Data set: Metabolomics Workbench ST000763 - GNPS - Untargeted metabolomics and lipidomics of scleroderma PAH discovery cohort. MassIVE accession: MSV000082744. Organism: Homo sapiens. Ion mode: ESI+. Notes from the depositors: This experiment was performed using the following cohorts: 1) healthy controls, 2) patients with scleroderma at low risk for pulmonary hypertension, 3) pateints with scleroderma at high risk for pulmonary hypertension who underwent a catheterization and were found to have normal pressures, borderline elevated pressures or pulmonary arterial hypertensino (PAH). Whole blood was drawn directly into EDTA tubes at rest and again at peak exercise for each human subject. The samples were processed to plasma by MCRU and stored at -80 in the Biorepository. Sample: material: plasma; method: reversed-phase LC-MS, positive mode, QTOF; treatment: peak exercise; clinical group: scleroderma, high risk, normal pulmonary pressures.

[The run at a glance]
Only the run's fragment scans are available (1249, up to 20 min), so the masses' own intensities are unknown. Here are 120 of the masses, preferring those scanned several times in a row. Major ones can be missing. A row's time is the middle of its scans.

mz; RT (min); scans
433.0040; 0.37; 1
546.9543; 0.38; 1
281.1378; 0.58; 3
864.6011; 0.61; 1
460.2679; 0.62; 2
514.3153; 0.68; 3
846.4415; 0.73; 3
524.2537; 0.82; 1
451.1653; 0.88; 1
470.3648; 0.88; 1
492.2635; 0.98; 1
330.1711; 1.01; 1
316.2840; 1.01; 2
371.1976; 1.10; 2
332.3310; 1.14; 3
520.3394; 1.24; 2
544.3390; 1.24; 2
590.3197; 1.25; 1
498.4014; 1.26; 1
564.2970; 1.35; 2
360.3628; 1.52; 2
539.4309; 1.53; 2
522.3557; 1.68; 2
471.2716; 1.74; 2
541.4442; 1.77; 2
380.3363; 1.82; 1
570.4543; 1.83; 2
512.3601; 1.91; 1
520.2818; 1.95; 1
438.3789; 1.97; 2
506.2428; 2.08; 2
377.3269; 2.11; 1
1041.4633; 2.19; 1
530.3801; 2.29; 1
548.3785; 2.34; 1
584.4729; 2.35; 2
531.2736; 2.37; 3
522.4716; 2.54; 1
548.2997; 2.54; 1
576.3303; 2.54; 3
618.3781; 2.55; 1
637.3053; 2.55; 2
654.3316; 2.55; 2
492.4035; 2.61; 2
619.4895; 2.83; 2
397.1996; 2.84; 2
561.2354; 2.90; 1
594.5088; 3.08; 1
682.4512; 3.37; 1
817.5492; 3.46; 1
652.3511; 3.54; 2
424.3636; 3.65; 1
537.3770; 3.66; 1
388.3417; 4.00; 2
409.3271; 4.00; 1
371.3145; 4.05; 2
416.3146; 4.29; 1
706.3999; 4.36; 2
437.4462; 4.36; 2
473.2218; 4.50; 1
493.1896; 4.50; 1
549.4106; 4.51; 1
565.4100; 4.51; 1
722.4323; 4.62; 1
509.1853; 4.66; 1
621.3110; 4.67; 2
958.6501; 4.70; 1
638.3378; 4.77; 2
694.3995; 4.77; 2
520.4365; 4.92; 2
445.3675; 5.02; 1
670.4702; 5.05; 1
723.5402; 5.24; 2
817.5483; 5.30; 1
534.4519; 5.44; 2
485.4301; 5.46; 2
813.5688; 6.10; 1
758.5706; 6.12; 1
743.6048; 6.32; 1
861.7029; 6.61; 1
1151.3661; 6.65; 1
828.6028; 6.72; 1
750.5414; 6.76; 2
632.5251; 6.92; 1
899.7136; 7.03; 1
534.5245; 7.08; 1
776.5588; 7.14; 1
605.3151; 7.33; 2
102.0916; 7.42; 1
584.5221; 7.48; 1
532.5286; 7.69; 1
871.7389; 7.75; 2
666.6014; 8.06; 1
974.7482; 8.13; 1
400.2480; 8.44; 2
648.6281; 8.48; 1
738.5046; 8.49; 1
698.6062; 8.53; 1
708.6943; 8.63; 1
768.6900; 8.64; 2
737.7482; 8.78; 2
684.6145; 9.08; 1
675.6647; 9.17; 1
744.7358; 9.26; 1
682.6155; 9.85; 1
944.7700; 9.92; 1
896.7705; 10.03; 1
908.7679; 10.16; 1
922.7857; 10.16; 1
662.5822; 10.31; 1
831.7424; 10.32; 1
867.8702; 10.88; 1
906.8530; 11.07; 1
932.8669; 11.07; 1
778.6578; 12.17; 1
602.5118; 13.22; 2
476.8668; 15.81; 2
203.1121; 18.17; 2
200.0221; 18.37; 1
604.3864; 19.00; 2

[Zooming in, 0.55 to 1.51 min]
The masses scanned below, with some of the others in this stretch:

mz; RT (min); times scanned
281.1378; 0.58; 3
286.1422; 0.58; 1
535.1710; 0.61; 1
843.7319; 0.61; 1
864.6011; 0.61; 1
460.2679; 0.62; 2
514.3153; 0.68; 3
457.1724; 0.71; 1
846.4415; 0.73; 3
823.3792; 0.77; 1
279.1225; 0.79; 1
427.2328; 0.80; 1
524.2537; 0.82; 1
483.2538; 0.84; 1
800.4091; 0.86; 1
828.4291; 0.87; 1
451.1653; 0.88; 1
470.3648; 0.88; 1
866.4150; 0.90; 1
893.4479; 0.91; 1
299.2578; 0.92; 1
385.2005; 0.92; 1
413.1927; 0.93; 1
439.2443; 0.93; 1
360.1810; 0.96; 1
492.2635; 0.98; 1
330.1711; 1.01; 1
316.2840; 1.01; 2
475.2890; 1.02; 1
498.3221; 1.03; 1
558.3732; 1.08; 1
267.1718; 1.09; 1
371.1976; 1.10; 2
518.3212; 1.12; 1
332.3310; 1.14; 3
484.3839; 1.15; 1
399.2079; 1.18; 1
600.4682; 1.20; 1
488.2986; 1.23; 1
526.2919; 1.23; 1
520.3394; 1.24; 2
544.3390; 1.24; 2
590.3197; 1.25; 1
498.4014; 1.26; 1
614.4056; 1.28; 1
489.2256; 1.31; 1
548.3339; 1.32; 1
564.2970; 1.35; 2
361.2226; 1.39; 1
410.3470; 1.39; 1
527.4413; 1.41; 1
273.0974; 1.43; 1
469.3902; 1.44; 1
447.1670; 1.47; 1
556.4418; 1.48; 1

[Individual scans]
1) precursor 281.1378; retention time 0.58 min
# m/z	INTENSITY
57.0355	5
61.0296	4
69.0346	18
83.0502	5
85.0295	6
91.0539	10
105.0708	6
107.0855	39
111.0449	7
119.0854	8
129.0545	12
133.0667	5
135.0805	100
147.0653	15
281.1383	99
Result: Ion formula C15H21O5+; adduct and structure open.
Peak formulas, by exact mass: 69.0346 C4H5O+; 83.0502 C5H7O+ (C10H14O4 lost); 85.0295 C4H5O2+ (C11H16O3 lost); 91.0539 C7H7+ (C8H14O5 lost); 105.0708 C8H9+ (C7H12O5 lost); 107.0855 C8H11+ (C7H10O5 lost); 111.0449 C6H7O2+ (C9H14O3 lost); 119.0854 C9H11+ (C6H10O5 lost); 129.0545 C6H9O3+ (C9H12O2 lost); 135.0805 C9H11O+ (C6H10O4 lost); 147.0653 C6H11O4+ (C9H10O lost); 281.1383 precursor

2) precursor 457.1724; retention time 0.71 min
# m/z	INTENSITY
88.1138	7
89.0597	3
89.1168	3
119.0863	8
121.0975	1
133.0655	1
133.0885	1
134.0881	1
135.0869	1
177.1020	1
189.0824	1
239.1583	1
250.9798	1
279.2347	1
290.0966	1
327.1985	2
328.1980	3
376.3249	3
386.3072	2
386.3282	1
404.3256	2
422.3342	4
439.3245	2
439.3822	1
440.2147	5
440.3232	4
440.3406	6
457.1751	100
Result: Mass differences fit C12H20O10 to 133.0655. By mass alone: 119.0863 C9H11+, 89.0597 C4H9O2+. Commonly read as 89.0597 (polyethylene glycol unit), though other structures fit. No formula scored well. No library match.

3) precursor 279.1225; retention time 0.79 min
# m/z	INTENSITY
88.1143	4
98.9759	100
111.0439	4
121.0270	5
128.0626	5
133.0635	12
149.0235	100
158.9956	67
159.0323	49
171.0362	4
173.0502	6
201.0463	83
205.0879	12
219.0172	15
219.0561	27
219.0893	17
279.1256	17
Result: Best ion formula, uncertain: C15H19O5+. This spectrum alone may not be enough to confirm it.

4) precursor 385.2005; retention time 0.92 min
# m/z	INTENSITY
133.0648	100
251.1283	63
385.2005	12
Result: Ion formula C23H29O5+; adduct and structure open.
Peak formulas, by exact mass: 133.0648 C9H9O+; 251.1283 C14H19O4+ (C9H10O lost); 385.2005 precursor

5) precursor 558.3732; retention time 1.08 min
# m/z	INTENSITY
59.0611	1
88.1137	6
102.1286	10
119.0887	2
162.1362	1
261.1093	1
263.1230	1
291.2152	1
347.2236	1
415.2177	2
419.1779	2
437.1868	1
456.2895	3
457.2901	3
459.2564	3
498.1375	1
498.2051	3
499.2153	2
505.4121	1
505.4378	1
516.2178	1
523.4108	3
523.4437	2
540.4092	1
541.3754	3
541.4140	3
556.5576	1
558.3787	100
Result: By mass alone: 102.1286 C6H16N+, 59.0611 C2H7N2+. No formula scored well. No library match.

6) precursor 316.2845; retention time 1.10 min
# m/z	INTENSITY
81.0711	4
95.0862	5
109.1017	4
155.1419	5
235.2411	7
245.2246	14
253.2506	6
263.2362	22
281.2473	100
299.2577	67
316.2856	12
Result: Ion C18H38NO3+, likely [M+NH4]+ of C18H34O3; structure open.
Possible structures for C18H34O3 [M+NH4]+ (probability): 10-Oxooctadecanoic acid, CCCCCCCCC(=O)CCCCCCCCC(=O)O (0.19); FA 18:1+1O, CCCCCCCCC1OC1CCCCCCCC(=O)O (0.13); 9-Oxooctadecanoic acid, CCCCCCCCCC(=O)CCCCCCCC(=O)O (0.10); 8-oxo-octadecanoic acid, CCCCCCCCCCC(=O)CCCCCCC(=O)O (0.03); 12-Oxooctadecanoic acid, CCCCCCC(=O)CCCCCCCCCCC(=O)O (0.03); not listed (0.52)
Peak formulas, by exact mass: 95.0862 C7H11+; 109.1017 C8H13+; 155.1419 C10H19O+ (C8H19NO2 lost); 235.2411 C17H31+; 263.2362 C18H31O+ (2 H2O + NH3 lost); 281.2473 C18H33O2+ (H2O + NH3 lost); 299.2577 C18H35O3+ (NH3 lost); 316.2856 precursor

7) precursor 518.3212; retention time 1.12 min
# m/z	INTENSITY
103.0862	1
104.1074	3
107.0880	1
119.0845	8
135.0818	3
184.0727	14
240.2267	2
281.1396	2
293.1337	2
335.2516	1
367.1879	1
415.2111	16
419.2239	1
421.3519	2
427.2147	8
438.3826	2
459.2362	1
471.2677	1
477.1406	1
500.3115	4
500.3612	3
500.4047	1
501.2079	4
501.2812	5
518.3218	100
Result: Level 3: LPC 18:3 | C26H48NO7P | [M+H]+. The chain is known only by its carbons and double bonds.
Peak formulas, by exact mass: 104.1074 C5H14NO+; 119.0845 C9H11+; 184.0727 C5H15NO4P+; 367.1879 C16H32O7P+ (C10H17N lost); 415.2111 C20H34NO6P+•; 500.3115 C26H47NO6P+ (H2O lost); 518.3218 precursor

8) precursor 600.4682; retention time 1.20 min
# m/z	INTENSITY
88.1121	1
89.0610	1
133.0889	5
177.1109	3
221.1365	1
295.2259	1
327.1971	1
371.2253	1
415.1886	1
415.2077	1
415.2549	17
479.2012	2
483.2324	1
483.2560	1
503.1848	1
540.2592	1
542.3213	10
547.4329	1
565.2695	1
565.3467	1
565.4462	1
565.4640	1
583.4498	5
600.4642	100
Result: Ion formula C30H66NO10+; adduct and structure open.
Peak formulas, by exact mass: 295.2259 C18H31O3+; 371.2253 C16H35O9+; 415.2549 C18H39O10+ (C12H27N lost); 600.4642 precursor

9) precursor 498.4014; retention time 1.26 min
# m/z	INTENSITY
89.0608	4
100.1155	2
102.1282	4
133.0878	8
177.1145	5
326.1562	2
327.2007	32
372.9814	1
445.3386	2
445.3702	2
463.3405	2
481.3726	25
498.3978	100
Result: Ion formula C25H56NO8+; adduct and structure open. Class: Organooxygen compounds.
Peak formulas, by exact mass: 89.0608 C4H9O2+; 177.1145 C11H15NO+•; 327.2007 C14H31O8+ (C11H25N lost); 481.3726 C25H53O8+ (NH3 lost); 498.3978 precursor

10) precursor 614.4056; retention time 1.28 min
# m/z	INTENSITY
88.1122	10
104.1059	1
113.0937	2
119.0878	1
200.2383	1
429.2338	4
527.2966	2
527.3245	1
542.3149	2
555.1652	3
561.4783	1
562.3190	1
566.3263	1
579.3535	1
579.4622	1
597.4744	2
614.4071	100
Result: By mass alone: 104.1059 C5H14NO+, 88.1122 C5H14N+. No formula scored well. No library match.

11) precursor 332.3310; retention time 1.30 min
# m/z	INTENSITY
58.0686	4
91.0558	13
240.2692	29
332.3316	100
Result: Benzyl-dimethyl-tetradecylammonium, CCCCCCCCCCCCCC[N+](C)(C)Cc1ccccc1 or a close isomer (C23H42N, [M]+).
Peak formulas, by exact mass: 240.2692 C16H34N+ (C7H8 lost); 332.3316 precursor

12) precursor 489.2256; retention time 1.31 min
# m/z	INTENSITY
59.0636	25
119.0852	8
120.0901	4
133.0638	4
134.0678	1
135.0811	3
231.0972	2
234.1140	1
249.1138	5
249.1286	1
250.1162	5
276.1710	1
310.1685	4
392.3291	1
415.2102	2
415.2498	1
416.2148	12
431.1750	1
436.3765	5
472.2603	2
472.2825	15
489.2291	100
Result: By mass alone: 135.0811 C9H11O+, 119.0852 C9H11+. No formula scored well. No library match.

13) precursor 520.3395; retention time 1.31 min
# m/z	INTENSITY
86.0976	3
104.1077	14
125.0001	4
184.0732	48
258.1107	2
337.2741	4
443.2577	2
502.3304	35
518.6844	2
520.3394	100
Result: Level 3: LPC 18:2 | C26H50NO7P | [M+H]+. Double-bond position and branching are not determined.
Peak formulas, by exact mass: 104.1077 C5H14NO+; 125.0001 C2H6O4P+; 184.0732 C5H15NO4P+; 337.2741 C21H37O3+ (C5H14NO4P lost); 443.2577 C23H40O6P+; 502.3304 C26H49NO6P+ (H2O lost); 520.3394 precursor

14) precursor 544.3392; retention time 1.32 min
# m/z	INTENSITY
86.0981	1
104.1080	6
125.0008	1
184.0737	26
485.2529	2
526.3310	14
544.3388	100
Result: LPC 20:4, C28H50NO7P, [M+H]+; lysophosphatidylcholine by its class-specific fragments.
Peak formulas, by exact mass: 104.1080 C5H14NO+; 125.0008 C2H6O4P+; 184.0737 C5H15NO4P+; 526.3310 C28H49NO6P+ (H2O lost); 544.3388 precursor

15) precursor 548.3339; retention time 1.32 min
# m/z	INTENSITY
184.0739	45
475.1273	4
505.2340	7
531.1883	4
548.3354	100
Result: Best ion formula, uncertain: C27H51NO8P+.
Peak formulas, by exact mass: 184.0739 C5H15NO4P+; 548.3354 precursor

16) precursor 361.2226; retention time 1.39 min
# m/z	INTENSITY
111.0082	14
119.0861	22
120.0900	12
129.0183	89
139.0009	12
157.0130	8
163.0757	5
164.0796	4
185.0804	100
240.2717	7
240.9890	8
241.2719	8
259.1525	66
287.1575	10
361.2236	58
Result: Likely Tributyl citrate, CCCCOC(=O)CC(O)(CC(=O)OCCCC)C(=O)OCCCC (C18H32O7, [M+H]+).
Possible structures for C18H32O7 [M+H]+ (probability): Tributyl citrate, CCCCOC(=O)CC(O)(CC(=O)OCCCC)C(=O)OCCCC (0.86); not listed (0.14)
Peak formulas, by exact mass: 111.0082 C5H3O3+; 119.0861 C9H11+; 129.0183 C5H5O4+; 157.0130 C6H5O5+; 163.0757 C10H11O2+; 185.0804 C9H13O4+ (C9H20O3 lost); 259.1525 C13H23O5+ (C5H10O2 lost); 361.2236 precursor

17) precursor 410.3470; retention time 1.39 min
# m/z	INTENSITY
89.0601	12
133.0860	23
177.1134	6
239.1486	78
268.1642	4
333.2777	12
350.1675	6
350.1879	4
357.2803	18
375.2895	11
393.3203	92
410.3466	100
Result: Tentatively 2-[2-[2-[2-(2-undecoxyethoxy)ethoxy]ethoxy]ethoxy]ethanol, CCCCCCCCCCCOCCOCCOCCOCCOCCO or a related isomer (C21H44O6, [M+NH4]+).
Peak formulas, by exact mass: 239.1486 C10H23O6+ (C11H25N lost); 393.3203 C21H45O6+ (NH3 lost); 410.3466 precursor

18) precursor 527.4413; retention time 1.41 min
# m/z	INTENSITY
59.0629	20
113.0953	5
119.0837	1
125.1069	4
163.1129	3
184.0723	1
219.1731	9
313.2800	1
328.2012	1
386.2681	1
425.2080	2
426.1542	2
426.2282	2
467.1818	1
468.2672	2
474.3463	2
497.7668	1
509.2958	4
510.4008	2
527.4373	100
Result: By mass alone: 163.1129 C11H15O+, 125.1069 C7H13N2+. No formula scored well. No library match.

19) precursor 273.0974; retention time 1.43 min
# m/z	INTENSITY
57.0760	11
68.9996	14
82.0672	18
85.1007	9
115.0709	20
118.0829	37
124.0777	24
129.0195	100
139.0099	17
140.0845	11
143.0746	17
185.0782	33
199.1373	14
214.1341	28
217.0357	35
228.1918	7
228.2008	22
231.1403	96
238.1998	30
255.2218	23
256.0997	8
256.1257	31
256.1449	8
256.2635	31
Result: Best ion formula, uncertain: C12H17O7+. This scan alone may not settle the call.

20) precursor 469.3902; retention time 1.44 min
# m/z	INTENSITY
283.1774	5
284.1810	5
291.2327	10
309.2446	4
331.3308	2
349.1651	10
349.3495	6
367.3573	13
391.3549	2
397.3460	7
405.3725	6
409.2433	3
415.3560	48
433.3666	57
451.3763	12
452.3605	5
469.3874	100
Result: Ion C28H53O5+, likely [M+H]+ of C28H52O5; structure open.
Peak formulas, by exact mass: 309.2446 C19H33O3+ (C9H20O2 lost); 367.3573 C24H47O2+ (C4H6O3 lost); 391.3549 C26H47O2+ (C2H6O3 lost); 397.3460 C28H45O+; 405.3725 C27H49O2+ (CH2O2 + H2O lost); 415.3560 C28H47O2+ (3 H2O lost); 433.3666 C28H49O3+ (2 H2O lost); 451.3763 C28H51O4+ (H2O lost); 469.3874 precursor

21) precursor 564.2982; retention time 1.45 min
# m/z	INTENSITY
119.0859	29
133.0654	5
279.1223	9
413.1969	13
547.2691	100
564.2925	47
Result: Best ion formula, uncertain: C33H42NO7+.
Peak formulas, by exact mass: 119.0859 C9H11+; 133.0654 C9H9O+; 279.1223 C15H19O5+; 413.1969 C24H29O6+ (C9H13NO lost); 547.2691 C33H39O7+ (NH3 lost); 564.2925 precursor

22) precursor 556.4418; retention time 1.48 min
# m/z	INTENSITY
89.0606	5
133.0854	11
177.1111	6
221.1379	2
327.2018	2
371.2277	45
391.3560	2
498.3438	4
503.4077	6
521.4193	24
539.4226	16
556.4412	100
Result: Tentatively Octaethylene glycol monododecyl ether, CCCCCCCCCCCCOCCOCCOCCOCCOCCOCCOCCOCCO or a related isomer (C28H58O9, [M+NH4]+).
Peak formulas, by exact mass: 89.0606 C4H9O2+; 133.0854 C6H13O3+; 177.1111 C8H17O4+; 221.1379 C10H21O5+; 327.2018 C14H31O8+; 371.2277 C16H35O9+ (C12H27N lost); 391.3560 C26H47O2+; 556.4412 precursor

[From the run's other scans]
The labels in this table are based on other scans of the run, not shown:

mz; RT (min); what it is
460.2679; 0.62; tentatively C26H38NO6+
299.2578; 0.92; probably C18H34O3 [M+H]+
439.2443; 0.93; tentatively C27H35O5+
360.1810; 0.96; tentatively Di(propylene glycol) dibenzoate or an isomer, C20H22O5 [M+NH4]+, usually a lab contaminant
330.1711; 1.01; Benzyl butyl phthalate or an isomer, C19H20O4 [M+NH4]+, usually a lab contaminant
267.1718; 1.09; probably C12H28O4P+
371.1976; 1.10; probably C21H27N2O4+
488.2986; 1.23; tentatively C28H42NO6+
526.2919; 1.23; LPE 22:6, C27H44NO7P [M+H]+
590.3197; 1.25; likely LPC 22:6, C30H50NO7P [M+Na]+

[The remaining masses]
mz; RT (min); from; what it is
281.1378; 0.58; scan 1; C15H21O5+
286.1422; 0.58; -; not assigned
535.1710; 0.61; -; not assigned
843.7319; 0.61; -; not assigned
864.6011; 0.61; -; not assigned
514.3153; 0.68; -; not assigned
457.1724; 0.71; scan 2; not assigned
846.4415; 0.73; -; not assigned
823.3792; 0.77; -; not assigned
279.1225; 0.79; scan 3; tentatively C15H19O5+
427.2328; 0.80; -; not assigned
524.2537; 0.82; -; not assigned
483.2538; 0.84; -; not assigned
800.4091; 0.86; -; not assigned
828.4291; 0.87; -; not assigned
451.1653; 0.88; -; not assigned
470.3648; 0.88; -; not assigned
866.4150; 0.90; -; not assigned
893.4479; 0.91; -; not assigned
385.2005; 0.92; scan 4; C23H29O5+
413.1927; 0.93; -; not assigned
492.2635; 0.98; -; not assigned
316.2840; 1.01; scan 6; probably C18H34O3 [M+NH4]+
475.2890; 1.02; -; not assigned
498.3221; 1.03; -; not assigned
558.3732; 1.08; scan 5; not assigned
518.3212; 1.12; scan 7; LPC 18:3, C26H48NO7P [M+H]+
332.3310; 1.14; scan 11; Benzyl-dimethyl-tetradecylammonium or an isomer, C23H42N [M]+, usually a lab contaminant
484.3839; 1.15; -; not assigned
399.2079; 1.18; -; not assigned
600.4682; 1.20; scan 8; C30H66NO10+, in a PEG-type series, so probably a contaminant
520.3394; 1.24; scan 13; LPC 18:2, C26H50NO7P [M+H]+
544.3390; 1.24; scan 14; LPC 20:4, C28H50NO7P [M+H]+
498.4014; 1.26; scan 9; C25H56NO8+
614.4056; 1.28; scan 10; not assigned
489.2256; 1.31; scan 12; not assigned
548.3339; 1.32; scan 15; tentatively C27H51NO8P+
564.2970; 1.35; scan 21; tentatively C33H42NO7+
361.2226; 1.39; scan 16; likely Tributyl citrate, C18H32O7 [M+H]+, usually a lab contaminant
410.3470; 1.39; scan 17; tentatively 2-[2-[2-[2-(2-undecoxyethoxy)ethoxy]ethoxy]ethoxy]ethanol or an isomer, C21H44O6 [M+NH4]+, usually a lab contaminant
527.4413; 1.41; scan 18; not assigned
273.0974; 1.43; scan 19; tentatively C12H17O7+
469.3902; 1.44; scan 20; probably C28H52O5 [M+H]+
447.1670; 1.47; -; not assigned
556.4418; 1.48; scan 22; tentatively Octaethylene glycol monododecyl ether or an isomer, C28H58O9 [M+NH4]+, usually a lab contaminant